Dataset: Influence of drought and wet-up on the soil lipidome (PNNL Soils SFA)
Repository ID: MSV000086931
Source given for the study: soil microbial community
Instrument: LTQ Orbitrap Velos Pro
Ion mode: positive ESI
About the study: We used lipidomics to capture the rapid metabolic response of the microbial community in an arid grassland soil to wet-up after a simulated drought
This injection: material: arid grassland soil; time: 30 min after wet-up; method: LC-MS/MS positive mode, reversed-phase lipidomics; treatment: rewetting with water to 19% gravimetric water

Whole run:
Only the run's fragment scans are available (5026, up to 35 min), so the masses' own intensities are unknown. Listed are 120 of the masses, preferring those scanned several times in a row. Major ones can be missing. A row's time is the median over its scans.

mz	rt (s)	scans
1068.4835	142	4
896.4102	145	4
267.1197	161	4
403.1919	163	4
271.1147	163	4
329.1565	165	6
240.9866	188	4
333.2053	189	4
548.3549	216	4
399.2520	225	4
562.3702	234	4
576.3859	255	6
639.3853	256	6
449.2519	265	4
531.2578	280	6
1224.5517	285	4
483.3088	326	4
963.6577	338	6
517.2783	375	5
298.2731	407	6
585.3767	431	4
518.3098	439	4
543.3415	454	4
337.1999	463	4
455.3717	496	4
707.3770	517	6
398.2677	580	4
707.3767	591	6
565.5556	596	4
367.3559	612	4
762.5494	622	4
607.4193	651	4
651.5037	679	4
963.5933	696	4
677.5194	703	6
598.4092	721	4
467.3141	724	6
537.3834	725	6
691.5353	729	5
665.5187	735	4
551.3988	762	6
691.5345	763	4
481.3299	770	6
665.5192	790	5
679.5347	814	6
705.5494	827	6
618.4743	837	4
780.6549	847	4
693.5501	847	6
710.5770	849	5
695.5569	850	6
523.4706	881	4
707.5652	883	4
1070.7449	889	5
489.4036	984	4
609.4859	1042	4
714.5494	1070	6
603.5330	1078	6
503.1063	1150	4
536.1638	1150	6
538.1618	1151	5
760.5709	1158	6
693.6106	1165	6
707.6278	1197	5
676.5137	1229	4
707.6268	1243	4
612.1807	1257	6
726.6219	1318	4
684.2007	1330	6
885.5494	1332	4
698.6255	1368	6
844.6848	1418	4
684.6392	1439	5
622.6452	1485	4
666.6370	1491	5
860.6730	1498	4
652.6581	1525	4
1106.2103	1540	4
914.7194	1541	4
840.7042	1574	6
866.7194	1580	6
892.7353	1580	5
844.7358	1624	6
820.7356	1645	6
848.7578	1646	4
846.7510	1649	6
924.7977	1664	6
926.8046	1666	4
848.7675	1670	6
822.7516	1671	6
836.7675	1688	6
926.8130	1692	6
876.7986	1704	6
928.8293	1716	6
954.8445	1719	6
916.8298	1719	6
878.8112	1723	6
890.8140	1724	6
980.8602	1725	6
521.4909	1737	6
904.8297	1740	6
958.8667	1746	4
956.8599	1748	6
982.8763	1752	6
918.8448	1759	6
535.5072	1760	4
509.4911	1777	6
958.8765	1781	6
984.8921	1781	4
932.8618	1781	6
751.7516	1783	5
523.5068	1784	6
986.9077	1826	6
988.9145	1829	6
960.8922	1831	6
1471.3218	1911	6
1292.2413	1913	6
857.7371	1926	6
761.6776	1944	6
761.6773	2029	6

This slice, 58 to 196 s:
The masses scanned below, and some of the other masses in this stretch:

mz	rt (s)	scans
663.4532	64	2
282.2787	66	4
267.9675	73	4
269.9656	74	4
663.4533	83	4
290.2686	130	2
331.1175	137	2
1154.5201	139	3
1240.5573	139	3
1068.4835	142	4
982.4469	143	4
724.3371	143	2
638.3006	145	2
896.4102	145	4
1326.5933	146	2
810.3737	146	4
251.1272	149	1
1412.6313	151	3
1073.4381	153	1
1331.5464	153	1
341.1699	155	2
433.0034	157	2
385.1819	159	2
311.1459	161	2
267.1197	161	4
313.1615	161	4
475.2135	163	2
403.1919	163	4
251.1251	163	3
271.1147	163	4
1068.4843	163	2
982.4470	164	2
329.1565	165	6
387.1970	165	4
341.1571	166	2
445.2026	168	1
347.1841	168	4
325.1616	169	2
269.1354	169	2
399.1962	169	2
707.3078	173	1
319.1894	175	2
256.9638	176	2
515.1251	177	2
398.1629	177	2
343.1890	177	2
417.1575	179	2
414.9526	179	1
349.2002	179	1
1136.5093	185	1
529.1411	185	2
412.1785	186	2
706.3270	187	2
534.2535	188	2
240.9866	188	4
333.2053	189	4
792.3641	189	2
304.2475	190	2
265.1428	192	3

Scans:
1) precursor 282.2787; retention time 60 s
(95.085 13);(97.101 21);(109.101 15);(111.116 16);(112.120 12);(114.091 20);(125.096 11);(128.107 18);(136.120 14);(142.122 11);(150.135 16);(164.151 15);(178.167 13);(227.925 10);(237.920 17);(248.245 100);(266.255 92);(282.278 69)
The ion is C18H36NO+. Much of the strong signal is not assigned to this ion.

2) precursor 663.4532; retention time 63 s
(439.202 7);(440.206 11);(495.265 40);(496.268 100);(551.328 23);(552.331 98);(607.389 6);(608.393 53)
The ion is C42H64O4P+. Much of the strong signal is not assigned to this ion.

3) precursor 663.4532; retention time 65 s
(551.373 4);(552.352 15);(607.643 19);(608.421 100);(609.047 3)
The ion is C42H64O4P+. This scan alone may not settle the call.

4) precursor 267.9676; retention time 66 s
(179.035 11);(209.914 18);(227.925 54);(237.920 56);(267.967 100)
Reads as inorganic or metal-containing ion. Confidence 0.80.

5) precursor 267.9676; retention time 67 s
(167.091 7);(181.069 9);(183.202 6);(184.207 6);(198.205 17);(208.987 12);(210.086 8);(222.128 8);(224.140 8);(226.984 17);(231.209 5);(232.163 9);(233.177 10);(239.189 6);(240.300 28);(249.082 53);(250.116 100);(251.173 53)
Reads as inorganic or metal-containing ion. This scan alone may not settle the call. Confidence 0.78.

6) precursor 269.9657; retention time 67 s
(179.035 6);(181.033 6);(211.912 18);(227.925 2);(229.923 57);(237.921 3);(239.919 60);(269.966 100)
Reads as inorganic or metal-containing ion. Confidence 0.80.

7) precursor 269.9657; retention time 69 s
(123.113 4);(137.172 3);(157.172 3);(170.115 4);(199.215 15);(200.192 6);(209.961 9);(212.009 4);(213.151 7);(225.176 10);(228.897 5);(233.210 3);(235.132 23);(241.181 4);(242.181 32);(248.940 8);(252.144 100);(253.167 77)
Reads as inorganic or metal-containing ion. This scan alone may not settle the call. Confidence 0.78.

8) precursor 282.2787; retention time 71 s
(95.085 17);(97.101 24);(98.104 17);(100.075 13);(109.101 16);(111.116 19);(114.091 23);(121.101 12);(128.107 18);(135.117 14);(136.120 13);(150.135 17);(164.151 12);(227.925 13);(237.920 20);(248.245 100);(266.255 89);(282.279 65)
The ion is C18H36NO+. Much of the strong signal is not assigned to this ion.

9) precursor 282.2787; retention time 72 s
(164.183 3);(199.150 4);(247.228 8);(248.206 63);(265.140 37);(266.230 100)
Best ion formula, uncertain: C18H36NO+. Much of the strong signal is not assigned to this ion.

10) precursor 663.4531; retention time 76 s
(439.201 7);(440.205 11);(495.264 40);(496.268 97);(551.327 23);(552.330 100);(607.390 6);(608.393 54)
The ion is C42H64O4P+. Much of the strong signal is not assigned to this ion.

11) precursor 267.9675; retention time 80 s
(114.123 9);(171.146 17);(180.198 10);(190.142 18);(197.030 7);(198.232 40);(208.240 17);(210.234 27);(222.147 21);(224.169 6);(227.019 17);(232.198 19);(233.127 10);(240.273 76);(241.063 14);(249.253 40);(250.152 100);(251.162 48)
Reads as inorganic or metal-containing ion. This scan alone may not settle the call. Confidence 0.78.

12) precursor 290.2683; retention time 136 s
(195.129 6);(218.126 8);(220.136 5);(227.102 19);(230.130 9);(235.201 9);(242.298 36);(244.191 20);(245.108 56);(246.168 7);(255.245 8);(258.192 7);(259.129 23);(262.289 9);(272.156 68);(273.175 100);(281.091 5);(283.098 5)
The ion is C16H36NO3+. This scan alone may not settle the call. Much of the strong signal is not assigned to this ion.

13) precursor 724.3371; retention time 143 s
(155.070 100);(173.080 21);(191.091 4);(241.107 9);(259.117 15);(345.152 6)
Ion C32H54NO17+, likely [M+NH4]+ of C32H50O17; structure open. Confidence 0.98.
Ranked candidates for C32H50O17 [M+NH4]+: CC(O)CC(=O)OC(C)CC(=O)OC(C)CC(=O)OC(C)CC(=O)OC(C)CC(=O)OC(C)CC(=O)OC(C)CC(=O)OC(C)CC(=O)O (in silico) 0.24; none of these 0.76
Fragment ions: 345.152 = C16H25O8+; 259.117 = C12H19O6+; 241.107 = C12H17O5+; 173.080 = C8H13O4+; 155.070 = C8H11O3+

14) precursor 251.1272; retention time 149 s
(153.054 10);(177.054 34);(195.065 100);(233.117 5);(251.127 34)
Ion C14H19O4+, likely [M+H]+ of C14H18O4; structure open. Confidence 0.99.
Ranked candidates for C14H18O4 [M+H]+: COc1cc(O)c(C(C)=O)c2c1CCC(C)(C)O2 0.07; Preremirol, COc1cc(O)c(CC=C(C)C)c(O)c1C(C)=O 0.03; none of these 0.90
Fragment ions: 251.127 = C14H19O4+ precursor; 233.117 = C14H17O3+ (loss of H2O); 195.065 = C10H11O4+ (loss of C4H8); 177.054 = C10H9O3+ (loss of C4H10O); 153.054 = C8H9O3+ (loss of C6H10O)

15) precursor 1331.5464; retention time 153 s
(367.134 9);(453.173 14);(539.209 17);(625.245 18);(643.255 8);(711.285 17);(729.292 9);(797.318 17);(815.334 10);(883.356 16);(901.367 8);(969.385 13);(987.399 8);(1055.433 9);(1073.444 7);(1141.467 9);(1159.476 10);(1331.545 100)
Best ion formula, uncertain: C60H92NaO31+. Confidence 0.65.
Fragment ions: 1331.545 = C60H92NaO31+ precursor; 969.385 = C35H69O30+; 367.134 = C16H24NaO8+

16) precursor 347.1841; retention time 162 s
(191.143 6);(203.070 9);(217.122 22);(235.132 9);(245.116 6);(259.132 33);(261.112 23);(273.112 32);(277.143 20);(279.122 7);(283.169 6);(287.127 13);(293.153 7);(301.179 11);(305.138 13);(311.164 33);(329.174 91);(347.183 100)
The ion is C20H27O5+. Confidence 1.00.
Fragment ions: 347.183 = C20H27O5+ precursor; 329.174 = C20H25O4+ (loss of H2O); 311.164 = C20H23O3+ (loss of 2 H2O); 305.138 = C17H21O5+ (loss of C3H6); 301.179 = C19H25O3+ (loss of CH2O2); 293.153 = C20H21O2+ (loss of 3 H2O); 287.127 = C17H19O4+ (loss of C3H8O); 283.169 = C19H23O2+ (loss of CH2O2 + H2O); 279.122 = C15H19O5+ (loss of C5H8); 277.143 = C16H21O4+ (loss of C4H6O); 273.112 = C16H17O4+ (loss of C4H10O); 261.112 = C15H17O4+ (loss of C5H10O); 259.132 = C16H19O3+ (loss of C4H8O2); 245.116 = C15H17O3+; 235.132 = C14H19O3+; 217.122 = C14H17O2+; 203.070 = C12H11O3+; 191.143 = C13H19O+

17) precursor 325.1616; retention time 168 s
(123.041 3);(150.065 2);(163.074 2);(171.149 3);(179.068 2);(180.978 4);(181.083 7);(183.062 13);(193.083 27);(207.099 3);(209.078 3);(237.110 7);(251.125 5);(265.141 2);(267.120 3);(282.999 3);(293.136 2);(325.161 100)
Best ion formula, uncertain: C15H26NaO6+. The call may need more than this one scan. Confidence 0.64.
Fragment ions: 325.161 = C15H26NaO6+ precursor; 293.136 = C14H22NaO5+ (loss of CH4O); 267.120 = C12H20NaO5+ (loss of C3H6O); 265.141 = C13H22NaO4+ (loss of C2H4O2); 251.125 = C12H20NaO4+ (loss of C3H6O2); 237.110 = C11H18NaO4+ (loss of C4H8O2); 209.078 = C9H14NaO4+; 207.099 = C10H16NaO3+; 193.083 = C9H14NaO3+; 183.062 = C7H12NaO4+; 181.083 = C8H14NaO3+; 179.068 = C8H12NaO3+; 163.074 = C10H11O2+; 123.041 = C5H8NaO2+

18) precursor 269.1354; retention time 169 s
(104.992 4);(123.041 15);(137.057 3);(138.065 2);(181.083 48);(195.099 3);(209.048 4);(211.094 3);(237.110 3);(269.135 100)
Ion C12H22NaO5+, likely [M+Na]+ of C12H22O5; structure open. Confidence 0.87.
Fragment ions: 269.135 = C12H22NaO5+ precursor; 211.094 = C9H16NaO4+ (loss of C3H6O); 195.099 = C9H16NaO3+ (loss of C3H6O2); 181.083 = C8H14NaO3+ (loss of C4H8O2); 137.057 = C6H10NaO2+; 123.041 = C5H8NaO2+

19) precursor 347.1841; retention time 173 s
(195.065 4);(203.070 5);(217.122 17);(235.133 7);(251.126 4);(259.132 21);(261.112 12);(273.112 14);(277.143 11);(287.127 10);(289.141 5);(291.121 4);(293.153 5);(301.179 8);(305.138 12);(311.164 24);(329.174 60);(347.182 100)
The ion is C20H27O5+. Confidence 0.98.
Fragment ions: 347.182 = C20H27O5+ precursor; 329.174 = C20H25O4+ (loss of H2O); 311.164 = C20H23O3+ (loss of 2 H2O); 305.138 = C17H21O5+ (loss of C3H6); 301.179 = C19H25O3+ (loss of CH2O2); 293.153 = C20H21O2+ (loss of 3 H2O); 291.121 = C16H19O5+ (loss of C4H8); 287.127 = C17H19O4+ (loss of C3H8O); 277.143 = C16H21O4+ (loss of C4H6O); 273.112 = C16H17O4+ (loss of C4H10O); 261.112 = C15H17O4+ (loss of C5H10O); 259.132 = C16H19O3+ (loss of C4H8O2); 251.126 = C14H19O4+ (loss of C6H8O); 235.133 = C14H19O3+; 217.122 = C14H17O2+; 203.070 = C12H11O3+; 195.065 = C10H11O4+

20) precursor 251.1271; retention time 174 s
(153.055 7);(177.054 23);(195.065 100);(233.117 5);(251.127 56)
The ion is C14H19O4+. Confidence 1.00.
Fragment ions: 251.127 = C14H19O4+ precursor; 233.117 = C14H17O3+ (loss of H2O); 195.065 = C10H11O4+ (loss of C4H8); 177.054 = C10H9O3+ (loss of C4H10O); 153.055 = C8H9O3+ (loss of C6H10O)

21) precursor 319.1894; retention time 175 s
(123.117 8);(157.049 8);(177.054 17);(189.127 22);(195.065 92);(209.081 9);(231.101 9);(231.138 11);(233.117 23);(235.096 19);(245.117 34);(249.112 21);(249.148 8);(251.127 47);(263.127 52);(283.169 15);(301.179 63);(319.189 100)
The ion is C19H27O4+. Confidence 1.00.
Fragment ions: 319.189 = C19H27O4+ precursor; 301.179 = C19H25O3+ (loss of H2O); 283.169 = C19H23O2+ (loss of 2 H2O); 263.127 = C15H19O4+ (loss of C4H8); 251.127 = C14H19O4+ (loss of C5H8); 249.148 = C15H21O3+ (loss of C4H6O); 249.112 = C14H17O4+ (loss of C5H10); 245.117 = C15H17O3+ (loss of C4H10O); 235.096 = C13H15O4+ (loss of C6H12); 233.117 = C14H17O3+ (loss of C5H10O); 231.138 = C15H19O2+ (loss of C4H8O2); 231.101 = C14H15O3+ (loss of C5H12O); 209.081 = C11H13O4+; 195.065 = C10H11O4+; 189.127 = C13H17O+; 177.054 = C10H9O3+; 157.049 = C7H9O4+; 123.117 = C9H15+

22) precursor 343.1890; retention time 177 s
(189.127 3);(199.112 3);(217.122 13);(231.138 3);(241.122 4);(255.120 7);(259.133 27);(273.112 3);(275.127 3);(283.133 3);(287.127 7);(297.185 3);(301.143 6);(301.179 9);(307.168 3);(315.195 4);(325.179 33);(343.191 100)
The ion is C21H27O4+. Confidence 0.99.
Fragment ions: 343.191 = C21H27O4+ precursor; 325.179 = C21H25O3+ (loss of H2O); 315.195 = C20H27O3+ (loss of CO); 307.168 = C21H23O2+ (loss of 2 H2O); 301.179 = C19H25O3+ (loss of C2H2O); 301.143 = C18H21O4+ (loss of C3H6); 297.185 = C20H25O2+ (loss of CH2O2); 287.127 = C17H19O4+ (loss of C4H8); 283.133 = C18H19O3+ (loss of C3H8O); 275.127 = C16H19O4+ (loss of C5H8); 273.112 = C16H17O4+ (loss of C5H10); 259.133 = C16H19O3+ (loss of C5H8O); 241.122 = C16H17O2+; 231.138 = C15H19O2+; 217.122 = C14H17O2+; 199.112 = C14H15O+; 189.127 = C13H17O+

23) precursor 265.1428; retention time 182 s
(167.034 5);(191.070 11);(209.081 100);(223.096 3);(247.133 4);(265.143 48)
The ion is C15H21O4+. Confidence 1.00.
Fragment ions: 265.143 = C15H21O4+ precursor; 209.081 = C11H13O4+ (loss of C4H8); 191.070 = C11H11O3+ (loss of C4H10O); 167.034 = C8H7O4+ (loss of C7H14)

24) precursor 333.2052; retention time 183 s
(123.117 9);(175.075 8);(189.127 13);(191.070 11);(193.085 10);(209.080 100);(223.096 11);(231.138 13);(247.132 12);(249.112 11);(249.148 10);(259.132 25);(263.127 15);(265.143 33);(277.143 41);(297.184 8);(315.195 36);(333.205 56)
The ion is C20H29O4+. Confidence 1.00.
Fragment ions: 333.205 = C20H29O4+ precursor; 315.195 = C20H27O3+ (loss of H2O); 297.184 = C20H25O2+ (loss of 2 H2O); 277.143 = C16H21O4+ (loss of C4H8); 265.143 = C15H21O4+ (loss of C5H8); 263.127 = C15H19O4+ (loss of C5H10); 259.132 = C16H19O3+ (loss of C4H10O); 249.148 = C15H21O3+ (loss of C5H8O); 249.112 = C14H17O4+ (loss of C6H12); 247.132 = C15H19O3+ (loss of C5H10O); 231.138 = C15H19O2+; 223.096 = C12H15O4+; 209.080 = C11H13O4+; 193.085 = C11H13O3+; 191.070 = C11H11O3+; 189.127 = C13H17O+; 175.075 = C11H11O2+; 123.117 = C9H15+

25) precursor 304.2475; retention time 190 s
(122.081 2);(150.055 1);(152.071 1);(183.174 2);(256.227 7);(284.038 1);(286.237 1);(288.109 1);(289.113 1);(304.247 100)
Formula C16H33NO4 ([M+H]+), rings plus double bonds: 1. No structure assigned.
Fragment ions: 304.247 = C16H34NO4+ precursor; 286.237 = C16H32NO3+ (loss of H2O); 256.227 = C15H30NO2+ (loss of CH4O2); 183.174 = C12H23O+; 122.081 = C4H12NO3+

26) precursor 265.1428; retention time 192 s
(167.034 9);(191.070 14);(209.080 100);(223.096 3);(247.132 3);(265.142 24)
The ion is C15H21O4+. Confidence 1.00.
Fragment ions: 265.142 = C15H21O4+ precursor; 209.080 = C11H13O4+ (loss of C4H8); 191.070 = C11H11O3+ (loss of C4H10O); 167.034 = C8H7O4+ (loss of C7H14)

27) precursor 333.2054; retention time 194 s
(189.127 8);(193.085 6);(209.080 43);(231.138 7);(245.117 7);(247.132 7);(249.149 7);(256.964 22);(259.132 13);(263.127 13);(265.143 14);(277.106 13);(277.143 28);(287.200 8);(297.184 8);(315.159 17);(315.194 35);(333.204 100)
The ion is C20H29O4+. Confidence 1.00.
Fragment ions: 333.204 = C20H29O4+ precursor; 315.194 = C20H27O3+ (loss of H2O); 297.184 = C20H25O2+ (loss of 2 H2O); 287.200 = C19H27O2+ (loss of CH2O2); 277.143 = C16H21O4+ (loss of C4H8); 265.143 = C15H21O4+ (loss of C5H8); 263.127 = C15H19O4+ (loss of C5H10); 259.132 = C16H19O3+ (loss of C4H10O); 249.149 = C15H21O3+ (loss of C5H8O); 247.132 = C15H19O3+ (loss of C5H10O); 245.117 = C15H17O3+ (loss of C5H12O); 231.138 = C15H19O2+; 209.080 = C11H13O4+; 193.085 = C11H13O3+; 189.127 = C13H17O+

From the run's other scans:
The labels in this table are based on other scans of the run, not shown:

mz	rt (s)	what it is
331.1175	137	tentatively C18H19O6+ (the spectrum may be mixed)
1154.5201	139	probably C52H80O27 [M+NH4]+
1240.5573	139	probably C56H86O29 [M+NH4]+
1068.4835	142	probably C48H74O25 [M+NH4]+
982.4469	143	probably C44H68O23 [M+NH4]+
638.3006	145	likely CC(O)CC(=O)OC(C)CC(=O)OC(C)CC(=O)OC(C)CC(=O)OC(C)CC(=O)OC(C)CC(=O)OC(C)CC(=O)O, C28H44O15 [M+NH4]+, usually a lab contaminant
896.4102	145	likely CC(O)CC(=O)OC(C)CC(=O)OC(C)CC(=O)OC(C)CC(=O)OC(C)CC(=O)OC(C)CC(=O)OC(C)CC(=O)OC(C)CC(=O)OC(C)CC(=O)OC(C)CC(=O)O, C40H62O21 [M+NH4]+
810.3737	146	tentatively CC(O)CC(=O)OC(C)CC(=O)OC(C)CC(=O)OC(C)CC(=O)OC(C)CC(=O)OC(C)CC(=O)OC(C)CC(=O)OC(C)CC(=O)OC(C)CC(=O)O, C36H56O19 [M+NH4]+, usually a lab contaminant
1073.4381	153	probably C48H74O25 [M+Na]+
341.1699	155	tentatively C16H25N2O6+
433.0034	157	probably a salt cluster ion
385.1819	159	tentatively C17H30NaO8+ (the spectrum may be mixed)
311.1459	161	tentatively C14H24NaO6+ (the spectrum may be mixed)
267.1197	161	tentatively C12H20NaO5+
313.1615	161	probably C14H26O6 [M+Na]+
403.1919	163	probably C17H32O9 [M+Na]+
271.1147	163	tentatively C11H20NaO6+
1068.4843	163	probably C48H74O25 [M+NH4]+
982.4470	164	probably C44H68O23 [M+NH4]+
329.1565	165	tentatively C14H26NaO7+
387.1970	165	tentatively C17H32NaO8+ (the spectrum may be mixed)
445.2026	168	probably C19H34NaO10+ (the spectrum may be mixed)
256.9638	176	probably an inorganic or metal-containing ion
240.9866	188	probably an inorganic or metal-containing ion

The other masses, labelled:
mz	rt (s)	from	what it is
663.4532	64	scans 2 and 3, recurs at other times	probably C42H64O4P+ (the spectrum may be mixed) (perhaps background, or a peak's tail)
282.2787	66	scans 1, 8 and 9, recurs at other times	probably C18H36NO+ (the spectrum may be mixed) (perhaps background, or a peak's tail)
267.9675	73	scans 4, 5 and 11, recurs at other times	probably an inorganic or metal-containing ion (perhaps background, or a peak's tail)
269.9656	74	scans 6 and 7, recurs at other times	probably an inorganic or metal-containing ion (perhaps background, or a peak's tail)
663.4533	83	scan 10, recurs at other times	probably C42H64O4P+ (the spectrum may be mixed) (perhaps background, or a peak's tail)
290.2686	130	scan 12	probably C16H36NO3+ (the spectrum may be mixed)
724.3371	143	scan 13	probably C32H50O17 [M+NH4]+
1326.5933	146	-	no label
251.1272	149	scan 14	probably C14H18O4 [M+H]+
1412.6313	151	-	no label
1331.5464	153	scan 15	tentatively C60H92NaO31+
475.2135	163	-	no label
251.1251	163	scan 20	C14H19O4+
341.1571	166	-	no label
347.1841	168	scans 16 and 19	C20H27O5+
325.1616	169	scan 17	tentatively C15H26NaO6+
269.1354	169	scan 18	probably C12H22O5 [M+Na]+
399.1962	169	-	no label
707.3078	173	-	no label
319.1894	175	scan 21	C19H27O4+
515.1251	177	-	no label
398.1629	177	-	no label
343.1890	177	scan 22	C21H27O4+
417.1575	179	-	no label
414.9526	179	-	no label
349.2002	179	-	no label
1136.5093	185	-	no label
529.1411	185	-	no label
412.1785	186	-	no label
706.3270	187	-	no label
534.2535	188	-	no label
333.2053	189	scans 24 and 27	C20H29O4+
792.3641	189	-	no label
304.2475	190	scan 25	probably C16H33NO4 [M+H]+
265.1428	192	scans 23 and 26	C15H21O4+